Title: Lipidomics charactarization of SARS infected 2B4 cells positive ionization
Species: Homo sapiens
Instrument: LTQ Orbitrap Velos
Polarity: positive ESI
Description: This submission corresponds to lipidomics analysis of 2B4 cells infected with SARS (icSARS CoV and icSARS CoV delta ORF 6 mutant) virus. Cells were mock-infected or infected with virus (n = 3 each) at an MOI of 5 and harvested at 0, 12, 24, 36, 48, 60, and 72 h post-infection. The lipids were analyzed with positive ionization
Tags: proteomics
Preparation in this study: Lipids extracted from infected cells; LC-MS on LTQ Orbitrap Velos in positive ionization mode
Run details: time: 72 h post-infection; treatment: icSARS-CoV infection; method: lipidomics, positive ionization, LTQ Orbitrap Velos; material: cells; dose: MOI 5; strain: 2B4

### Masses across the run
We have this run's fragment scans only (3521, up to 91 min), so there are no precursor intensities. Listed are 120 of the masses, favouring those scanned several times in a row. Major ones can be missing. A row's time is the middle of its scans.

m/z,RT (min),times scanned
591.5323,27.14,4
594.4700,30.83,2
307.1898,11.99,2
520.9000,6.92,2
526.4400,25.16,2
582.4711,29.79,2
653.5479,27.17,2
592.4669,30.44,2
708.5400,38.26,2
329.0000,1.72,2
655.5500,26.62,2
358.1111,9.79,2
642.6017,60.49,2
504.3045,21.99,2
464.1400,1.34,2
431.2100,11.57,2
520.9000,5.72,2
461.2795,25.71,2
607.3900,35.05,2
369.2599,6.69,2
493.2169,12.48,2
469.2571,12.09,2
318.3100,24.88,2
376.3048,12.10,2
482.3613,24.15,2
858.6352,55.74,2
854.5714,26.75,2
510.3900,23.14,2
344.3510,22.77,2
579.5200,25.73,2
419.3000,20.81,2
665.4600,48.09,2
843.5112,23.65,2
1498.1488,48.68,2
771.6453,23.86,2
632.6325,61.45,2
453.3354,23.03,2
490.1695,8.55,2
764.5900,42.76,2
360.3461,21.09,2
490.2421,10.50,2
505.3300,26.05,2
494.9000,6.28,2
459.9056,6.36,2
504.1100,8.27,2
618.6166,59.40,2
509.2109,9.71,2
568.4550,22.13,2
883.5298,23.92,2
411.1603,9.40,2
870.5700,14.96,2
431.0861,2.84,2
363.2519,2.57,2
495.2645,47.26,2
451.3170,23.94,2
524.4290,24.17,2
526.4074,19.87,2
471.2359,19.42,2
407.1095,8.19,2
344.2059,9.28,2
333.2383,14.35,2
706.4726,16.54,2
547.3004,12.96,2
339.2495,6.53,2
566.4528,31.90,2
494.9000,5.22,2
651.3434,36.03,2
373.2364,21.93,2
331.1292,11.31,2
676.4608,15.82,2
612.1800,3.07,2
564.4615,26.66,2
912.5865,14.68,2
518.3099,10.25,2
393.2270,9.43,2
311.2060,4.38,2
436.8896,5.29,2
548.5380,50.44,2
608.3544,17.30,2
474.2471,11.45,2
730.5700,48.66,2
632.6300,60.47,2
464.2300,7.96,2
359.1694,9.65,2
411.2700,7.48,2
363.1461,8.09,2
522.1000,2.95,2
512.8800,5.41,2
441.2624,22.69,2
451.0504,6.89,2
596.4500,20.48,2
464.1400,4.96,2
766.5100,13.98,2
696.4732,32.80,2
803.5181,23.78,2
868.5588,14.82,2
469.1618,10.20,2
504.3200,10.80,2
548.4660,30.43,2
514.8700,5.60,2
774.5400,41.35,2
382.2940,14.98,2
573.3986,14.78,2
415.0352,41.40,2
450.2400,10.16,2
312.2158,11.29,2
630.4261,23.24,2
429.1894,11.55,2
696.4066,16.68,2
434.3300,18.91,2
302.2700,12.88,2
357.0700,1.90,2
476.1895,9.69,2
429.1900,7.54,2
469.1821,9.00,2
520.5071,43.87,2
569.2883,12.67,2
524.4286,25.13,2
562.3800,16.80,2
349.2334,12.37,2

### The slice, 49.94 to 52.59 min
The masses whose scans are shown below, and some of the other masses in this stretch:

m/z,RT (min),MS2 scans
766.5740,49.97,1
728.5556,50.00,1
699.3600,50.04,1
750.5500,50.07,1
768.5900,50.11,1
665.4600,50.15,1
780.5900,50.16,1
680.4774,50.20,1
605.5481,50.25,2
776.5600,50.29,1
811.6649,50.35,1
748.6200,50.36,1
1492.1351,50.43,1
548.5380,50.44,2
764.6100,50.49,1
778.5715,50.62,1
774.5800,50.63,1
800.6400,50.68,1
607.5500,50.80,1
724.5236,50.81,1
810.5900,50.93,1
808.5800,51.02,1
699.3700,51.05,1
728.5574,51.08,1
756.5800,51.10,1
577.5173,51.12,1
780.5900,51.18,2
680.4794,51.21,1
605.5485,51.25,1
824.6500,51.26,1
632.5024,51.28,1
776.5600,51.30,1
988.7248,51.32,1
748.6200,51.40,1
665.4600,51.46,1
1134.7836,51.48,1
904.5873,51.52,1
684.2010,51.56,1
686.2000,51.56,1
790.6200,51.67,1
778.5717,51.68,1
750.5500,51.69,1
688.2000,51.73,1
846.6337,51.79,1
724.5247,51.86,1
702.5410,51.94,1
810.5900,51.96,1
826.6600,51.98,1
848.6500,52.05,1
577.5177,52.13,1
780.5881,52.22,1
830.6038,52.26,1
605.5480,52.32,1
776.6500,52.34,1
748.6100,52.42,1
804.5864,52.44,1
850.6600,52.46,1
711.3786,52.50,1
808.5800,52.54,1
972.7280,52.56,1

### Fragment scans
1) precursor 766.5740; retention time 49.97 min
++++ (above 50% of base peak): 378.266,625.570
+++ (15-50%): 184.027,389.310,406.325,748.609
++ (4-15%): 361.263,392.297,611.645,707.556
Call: Ion formula C44H81NO7P+; adduct and structure open. Confidence 0.93. Class: Glycerophospholipids. A better scan would help confirm this.

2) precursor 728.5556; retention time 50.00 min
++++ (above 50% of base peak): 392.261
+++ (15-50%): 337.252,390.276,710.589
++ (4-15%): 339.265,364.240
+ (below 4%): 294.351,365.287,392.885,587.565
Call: Tentative composition C41H79NO7P+. A better scan would help confirm this. Confidence 0.69.
Fragment ions:
337.252 C24H33O+
339.265 C17H40O4P+

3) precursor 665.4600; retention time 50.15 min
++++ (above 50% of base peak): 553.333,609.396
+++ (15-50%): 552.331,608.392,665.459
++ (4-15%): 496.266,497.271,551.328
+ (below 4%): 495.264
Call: Losses from the precursor: C4H8 to 609.396. Candidate ion formulas, none certain: C38H65O9+ 0.57. The first would be C38H64O9 as [M+H]+. Assuming C38H65O9+: assigned product ions: 609.396 C34H57O9+, 553.333 C30H49O9+, 497.271 C26H41O9+. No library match.

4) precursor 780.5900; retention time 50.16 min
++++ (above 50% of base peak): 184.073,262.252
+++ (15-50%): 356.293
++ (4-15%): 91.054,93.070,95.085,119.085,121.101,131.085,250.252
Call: Likely formula C45H82NO7P ([M+H]+, ion C45H83NO7P+). Confidence 0.85. Class: Glycerophospholipids.
Fragment ions:
91.054 C7H7+
93.070 C7H9+
95.085 C7H11+
119.085 C9H11+
121.101 C9H13+
131.085 C10H11+
184.073 C5H15NO4P+
250.252 C17H32N+
262.252 C18H32N+
356.293 C24H38NO+

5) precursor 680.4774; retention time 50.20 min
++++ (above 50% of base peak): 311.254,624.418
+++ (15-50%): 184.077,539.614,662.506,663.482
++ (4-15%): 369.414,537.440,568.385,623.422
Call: Tentative composition C42H67NO4P+. Another ion of the same compound would help confirm this.

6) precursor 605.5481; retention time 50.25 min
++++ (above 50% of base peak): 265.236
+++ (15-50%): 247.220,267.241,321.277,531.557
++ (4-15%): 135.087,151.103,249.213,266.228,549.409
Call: Ion formula C39H73O4+; adduct and structure open. A better scan would help confirm this.

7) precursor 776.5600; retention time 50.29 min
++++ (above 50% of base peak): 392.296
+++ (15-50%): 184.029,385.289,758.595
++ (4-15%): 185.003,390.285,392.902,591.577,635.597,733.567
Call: Tentative composition C45H79NO7P+. A better scan would help confirm this. Confidence 0.68.
Fragment ions:
385.289 C29H37+
392.296 C27H38NO+

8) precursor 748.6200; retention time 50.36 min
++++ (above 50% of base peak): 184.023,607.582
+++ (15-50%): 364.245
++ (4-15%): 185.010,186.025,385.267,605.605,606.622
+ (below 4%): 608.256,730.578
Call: Tentative composition C42H87NO7P+. The call may need more than this one scan. Confidence 0.51.

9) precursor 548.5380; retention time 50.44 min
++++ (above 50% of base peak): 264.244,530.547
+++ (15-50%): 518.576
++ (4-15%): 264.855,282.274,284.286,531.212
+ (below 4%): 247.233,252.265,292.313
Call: Likely inorganic or metal-containing ion. Confidence 0.80.

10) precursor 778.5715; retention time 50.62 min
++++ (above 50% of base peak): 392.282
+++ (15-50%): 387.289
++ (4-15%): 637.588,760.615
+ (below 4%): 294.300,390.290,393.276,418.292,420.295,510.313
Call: Tentative composition C45H81NO7P+. Confidence 0.70.
Fragment ions:
387.289 C25H39O3+
637.588 C44H77O2+

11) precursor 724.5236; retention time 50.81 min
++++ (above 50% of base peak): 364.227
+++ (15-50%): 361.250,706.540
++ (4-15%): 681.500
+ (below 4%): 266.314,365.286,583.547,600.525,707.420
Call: Tentative composition C41H75NO7P+. A better scan would help confirm this. Confidence 0.72.
Fragment ions:
361.250 C19H38O4P+
364.227 C24H30NO2+

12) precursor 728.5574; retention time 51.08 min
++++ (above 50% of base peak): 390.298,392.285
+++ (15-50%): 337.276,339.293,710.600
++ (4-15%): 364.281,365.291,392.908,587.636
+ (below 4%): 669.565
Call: Tentative composition C41H79NO7P+. Confidence 0.86. Class: Glycerophospholipids.
Fragment ions:
337.276 C24H35N+•
339.293 C24H37N+•
390.298 C24H40NO3+

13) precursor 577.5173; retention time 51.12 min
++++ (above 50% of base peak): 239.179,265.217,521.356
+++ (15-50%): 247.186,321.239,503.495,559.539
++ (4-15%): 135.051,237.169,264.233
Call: Tentative composition C37H69O4+. A better scan would help confirm this.

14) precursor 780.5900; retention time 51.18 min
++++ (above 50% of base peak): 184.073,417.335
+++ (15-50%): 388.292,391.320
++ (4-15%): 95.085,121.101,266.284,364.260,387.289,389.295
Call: Tentative composition C45H83NO7P+. A better scan would help confirm this. Confidence 0.56.
Fragment ions:
95.085 C7H11+
121.101 C9H13+
184.073 C5H15NO4P+
266.284 C18H36N+
364.260 C18H39NO4P+
387.289 C25H39O3+
391.320 C25H43O3+
417.335 C27H45O3+

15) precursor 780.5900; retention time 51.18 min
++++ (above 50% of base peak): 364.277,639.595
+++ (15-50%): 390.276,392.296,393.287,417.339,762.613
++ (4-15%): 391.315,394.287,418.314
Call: Tentative composition C45H83NO7P+. A better scan would help confirm this. Confidence 0.67.
Fragment ions:
392.296 C27H38NO+
393.287 C23H39NO4+•
417.339 C30H43N+•

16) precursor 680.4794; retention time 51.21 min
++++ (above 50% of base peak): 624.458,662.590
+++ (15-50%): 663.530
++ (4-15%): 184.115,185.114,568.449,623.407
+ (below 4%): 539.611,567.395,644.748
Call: Tentative composition C42H67NO4P+. Another ion of the same compound would help confirm this.

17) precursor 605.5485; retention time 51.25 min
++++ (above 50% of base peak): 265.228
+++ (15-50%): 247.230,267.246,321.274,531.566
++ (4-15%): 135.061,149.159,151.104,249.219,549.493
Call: Ion formula C39H73O4+; adduct and structure open. A better scan would help confirm this.

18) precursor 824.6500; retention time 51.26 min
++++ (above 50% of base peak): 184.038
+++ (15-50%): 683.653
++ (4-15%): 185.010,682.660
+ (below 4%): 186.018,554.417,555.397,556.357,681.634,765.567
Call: Tentative composition C48H91NO7P+. Confidence 0.54.
Fragment ions:
184.038 C11H6NO2+

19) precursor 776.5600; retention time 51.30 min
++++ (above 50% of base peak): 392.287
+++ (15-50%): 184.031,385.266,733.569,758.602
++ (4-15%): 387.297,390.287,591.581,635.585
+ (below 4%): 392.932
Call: Tentative composition C45H79NO7P+. A better scan would help confirm this.

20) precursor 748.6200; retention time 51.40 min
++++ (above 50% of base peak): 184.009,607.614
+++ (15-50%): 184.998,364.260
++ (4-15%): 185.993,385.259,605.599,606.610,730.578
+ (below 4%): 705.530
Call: Ion formula C42H87NO7P+; adduct and structure open. A better scan would help confirm this. Much of the strong signal is not assigned to this ion.

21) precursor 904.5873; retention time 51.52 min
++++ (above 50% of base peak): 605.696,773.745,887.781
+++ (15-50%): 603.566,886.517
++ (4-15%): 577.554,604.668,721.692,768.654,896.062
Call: Tentative composition C47H87NO13P+. Much of the strong signal is not assigned to this ion.

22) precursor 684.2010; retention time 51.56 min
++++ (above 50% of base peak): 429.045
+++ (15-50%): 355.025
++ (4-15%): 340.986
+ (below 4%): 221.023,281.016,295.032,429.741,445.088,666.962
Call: Likely siloxane background ion. A better scan would help confirm this. Confidence 0.93.

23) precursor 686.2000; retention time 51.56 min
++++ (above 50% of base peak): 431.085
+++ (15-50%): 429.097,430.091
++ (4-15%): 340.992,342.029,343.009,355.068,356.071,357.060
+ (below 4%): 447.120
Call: Likely siloxane background ion. A better scan would help confirm this. Confidence 0.93.

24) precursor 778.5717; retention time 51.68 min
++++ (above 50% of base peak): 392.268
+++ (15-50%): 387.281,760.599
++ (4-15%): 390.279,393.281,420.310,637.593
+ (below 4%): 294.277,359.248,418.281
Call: Ion formula C45H81NO7P+; adduct and structure open. Confidence 0.96. Class: Glycerophospholipids. A better scan would help confirm this.
Fragment ions:
390.279 C27H36NO+
420.310 C25H42NO4+
637.593 C44H77O2+

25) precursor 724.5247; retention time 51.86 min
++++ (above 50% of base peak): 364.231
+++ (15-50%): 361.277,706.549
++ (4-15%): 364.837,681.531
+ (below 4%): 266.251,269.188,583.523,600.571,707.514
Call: Tentative composition C41H75NO7P+.

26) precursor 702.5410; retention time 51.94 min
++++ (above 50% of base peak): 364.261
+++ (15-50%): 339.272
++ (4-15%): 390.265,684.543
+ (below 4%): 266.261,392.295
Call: Tentative composition C39H77NO7P+. Confidence 0.80. Class: Glycerophospholipids. A better scan would help confirm this.

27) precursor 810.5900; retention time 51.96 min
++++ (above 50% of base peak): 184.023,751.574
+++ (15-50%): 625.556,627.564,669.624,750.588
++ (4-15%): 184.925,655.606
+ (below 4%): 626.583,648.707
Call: Tentative composition C46H83NO8P+. The selected precursor is its M+2 isotope peak.

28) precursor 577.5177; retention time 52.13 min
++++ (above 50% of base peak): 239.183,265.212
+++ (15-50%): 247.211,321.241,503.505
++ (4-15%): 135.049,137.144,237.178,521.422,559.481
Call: Ion formula C37H69O4+; adduct and structure open. A better scan would help confirm this.

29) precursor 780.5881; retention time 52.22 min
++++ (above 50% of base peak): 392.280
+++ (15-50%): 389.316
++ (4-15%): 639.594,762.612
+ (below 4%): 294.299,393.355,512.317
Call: Tentative composition C45H83NO7P+.
Fragment ions:
389.316 C22H46O3P+
392.280 C23H38NO4+

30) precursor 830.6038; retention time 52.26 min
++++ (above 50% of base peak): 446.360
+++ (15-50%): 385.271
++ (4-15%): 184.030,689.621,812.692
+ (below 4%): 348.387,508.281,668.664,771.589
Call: Tentative composition C49H85NO7P+.

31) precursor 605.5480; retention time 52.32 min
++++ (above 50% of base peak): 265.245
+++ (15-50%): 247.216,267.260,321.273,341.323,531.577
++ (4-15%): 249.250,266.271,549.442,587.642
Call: Ion formula C39H73O4+; adduct and structure open. A better scan would help confirm this.

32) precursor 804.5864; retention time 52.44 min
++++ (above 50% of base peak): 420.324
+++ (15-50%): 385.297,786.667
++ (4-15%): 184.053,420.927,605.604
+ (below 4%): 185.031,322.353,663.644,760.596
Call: Ion formula C47H83NO7P+; adduct and structure open. Confidence 0.96. Class: Glycerophospholipids. A better scan would help confirm this.
Fragment ions:
385.297 C25H39NO2+•

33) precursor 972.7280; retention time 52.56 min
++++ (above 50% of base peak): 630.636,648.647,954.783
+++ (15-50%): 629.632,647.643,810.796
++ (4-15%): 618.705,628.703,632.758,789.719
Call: Tentative composition C54H102NO13+. A better scan would help confirm this.

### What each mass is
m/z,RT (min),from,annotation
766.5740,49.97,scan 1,probably C44H81NO7P+
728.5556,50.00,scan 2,tentatively C41H79NO7P+
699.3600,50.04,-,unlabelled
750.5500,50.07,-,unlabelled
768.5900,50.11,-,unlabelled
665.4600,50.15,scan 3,unlabelled
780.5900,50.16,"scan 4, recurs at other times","probably C45H82NO7P [M+H]+ (perhaps background, or a peak's tail)"
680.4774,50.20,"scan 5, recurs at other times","tentatively C42H67NO4P+ (perhaps background, or a peak's tail)"
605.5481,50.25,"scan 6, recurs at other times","probably C39H73O4+ (perhaps background, or a peak's tail)"
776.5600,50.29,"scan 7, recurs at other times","tentatively C45H79NO7P+ (perhaps background, or a peak's tail)"
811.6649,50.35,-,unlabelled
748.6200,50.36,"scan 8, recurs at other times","tentatively C42H87NO7P+ (perhaps background, or a peak's tail)"
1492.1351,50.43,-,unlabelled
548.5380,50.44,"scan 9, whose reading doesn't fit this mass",unlabelled
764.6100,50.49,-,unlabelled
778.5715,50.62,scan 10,tentatively C45H81NO7P+
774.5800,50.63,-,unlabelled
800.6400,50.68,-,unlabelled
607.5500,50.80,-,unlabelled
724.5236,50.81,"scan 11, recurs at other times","tentatively C41H75NO7P+ (perhaps background, or a peak's tail)"
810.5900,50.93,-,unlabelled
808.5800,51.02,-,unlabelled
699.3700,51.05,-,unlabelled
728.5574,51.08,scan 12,tentatively C41H79NO7P+
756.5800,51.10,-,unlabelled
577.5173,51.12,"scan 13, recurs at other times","tentatively C37H69O4+ (perhaps background, or a peak's tail)"
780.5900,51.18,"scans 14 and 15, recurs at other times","tentatively C45H83NO7P+ (perhaps background, or a peak's tail)"
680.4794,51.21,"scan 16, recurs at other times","tentatively C42H67NO4P+ (perhaps background, or a peak's tail)"
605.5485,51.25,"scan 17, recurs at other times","probably C39H73O4+ (perhaps background, or a peak's tail)"
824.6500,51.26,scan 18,tentatively C48H91NO7P+
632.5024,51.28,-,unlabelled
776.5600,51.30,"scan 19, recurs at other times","tentatively C45H79NO7P+ (perhaps background, or a peak's tail)"
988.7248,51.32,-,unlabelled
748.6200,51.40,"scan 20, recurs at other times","probably C42H87NO7P+ (the spectrum may be mixed) (perhaps background, or a peak's tail)"
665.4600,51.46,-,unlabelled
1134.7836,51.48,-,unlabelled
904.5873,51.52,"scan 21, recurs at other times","tentatively C47H87NO13P+ (the spectrum may be mixed) (perhaps background, or a peak's tail)"
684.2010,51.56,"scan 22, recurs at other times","probably a siloxane background ion (perhaps background, or a peak's tail)"
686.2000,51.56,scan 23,probably a siloxane background ion
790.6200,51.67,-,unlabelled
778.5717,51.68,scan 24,probably C45H81NO7P+
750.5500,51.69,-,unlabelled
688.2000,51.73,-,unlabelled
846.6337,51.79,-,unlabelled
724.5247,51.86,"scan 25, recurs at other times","tentatively C41H75NO7P+ (perhaps background, or a peak's tail)"
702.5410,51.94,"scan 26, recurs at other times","tentatively C39H77NO7P+ (perhaps background, or a peak's tail)"
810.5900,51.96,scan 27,perhaps an isotope peak of C46H83NO8P+
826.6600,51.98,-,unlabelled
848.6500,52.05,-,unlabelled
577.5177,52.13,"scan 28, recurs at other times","probably C37H69O4+ (perhaps background, or a peak's tail)"
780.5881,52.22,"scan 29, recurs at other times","tentatively C45H83NO7P+ (perhaps background, or a peak's tail)"
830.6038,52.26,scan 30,tentatively C49H85NO7P+
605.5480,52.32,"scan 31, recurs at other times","probably C39H73O4+ (perhaps background, or a peak's tail)"
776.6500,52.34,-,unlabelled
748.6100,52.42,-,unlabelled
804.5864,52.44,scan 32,probably C47H83NO7P+
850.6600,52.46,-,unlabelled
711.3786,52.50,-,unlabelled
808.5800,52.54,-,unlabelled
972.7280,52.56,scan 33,tentatively C54H102NO13+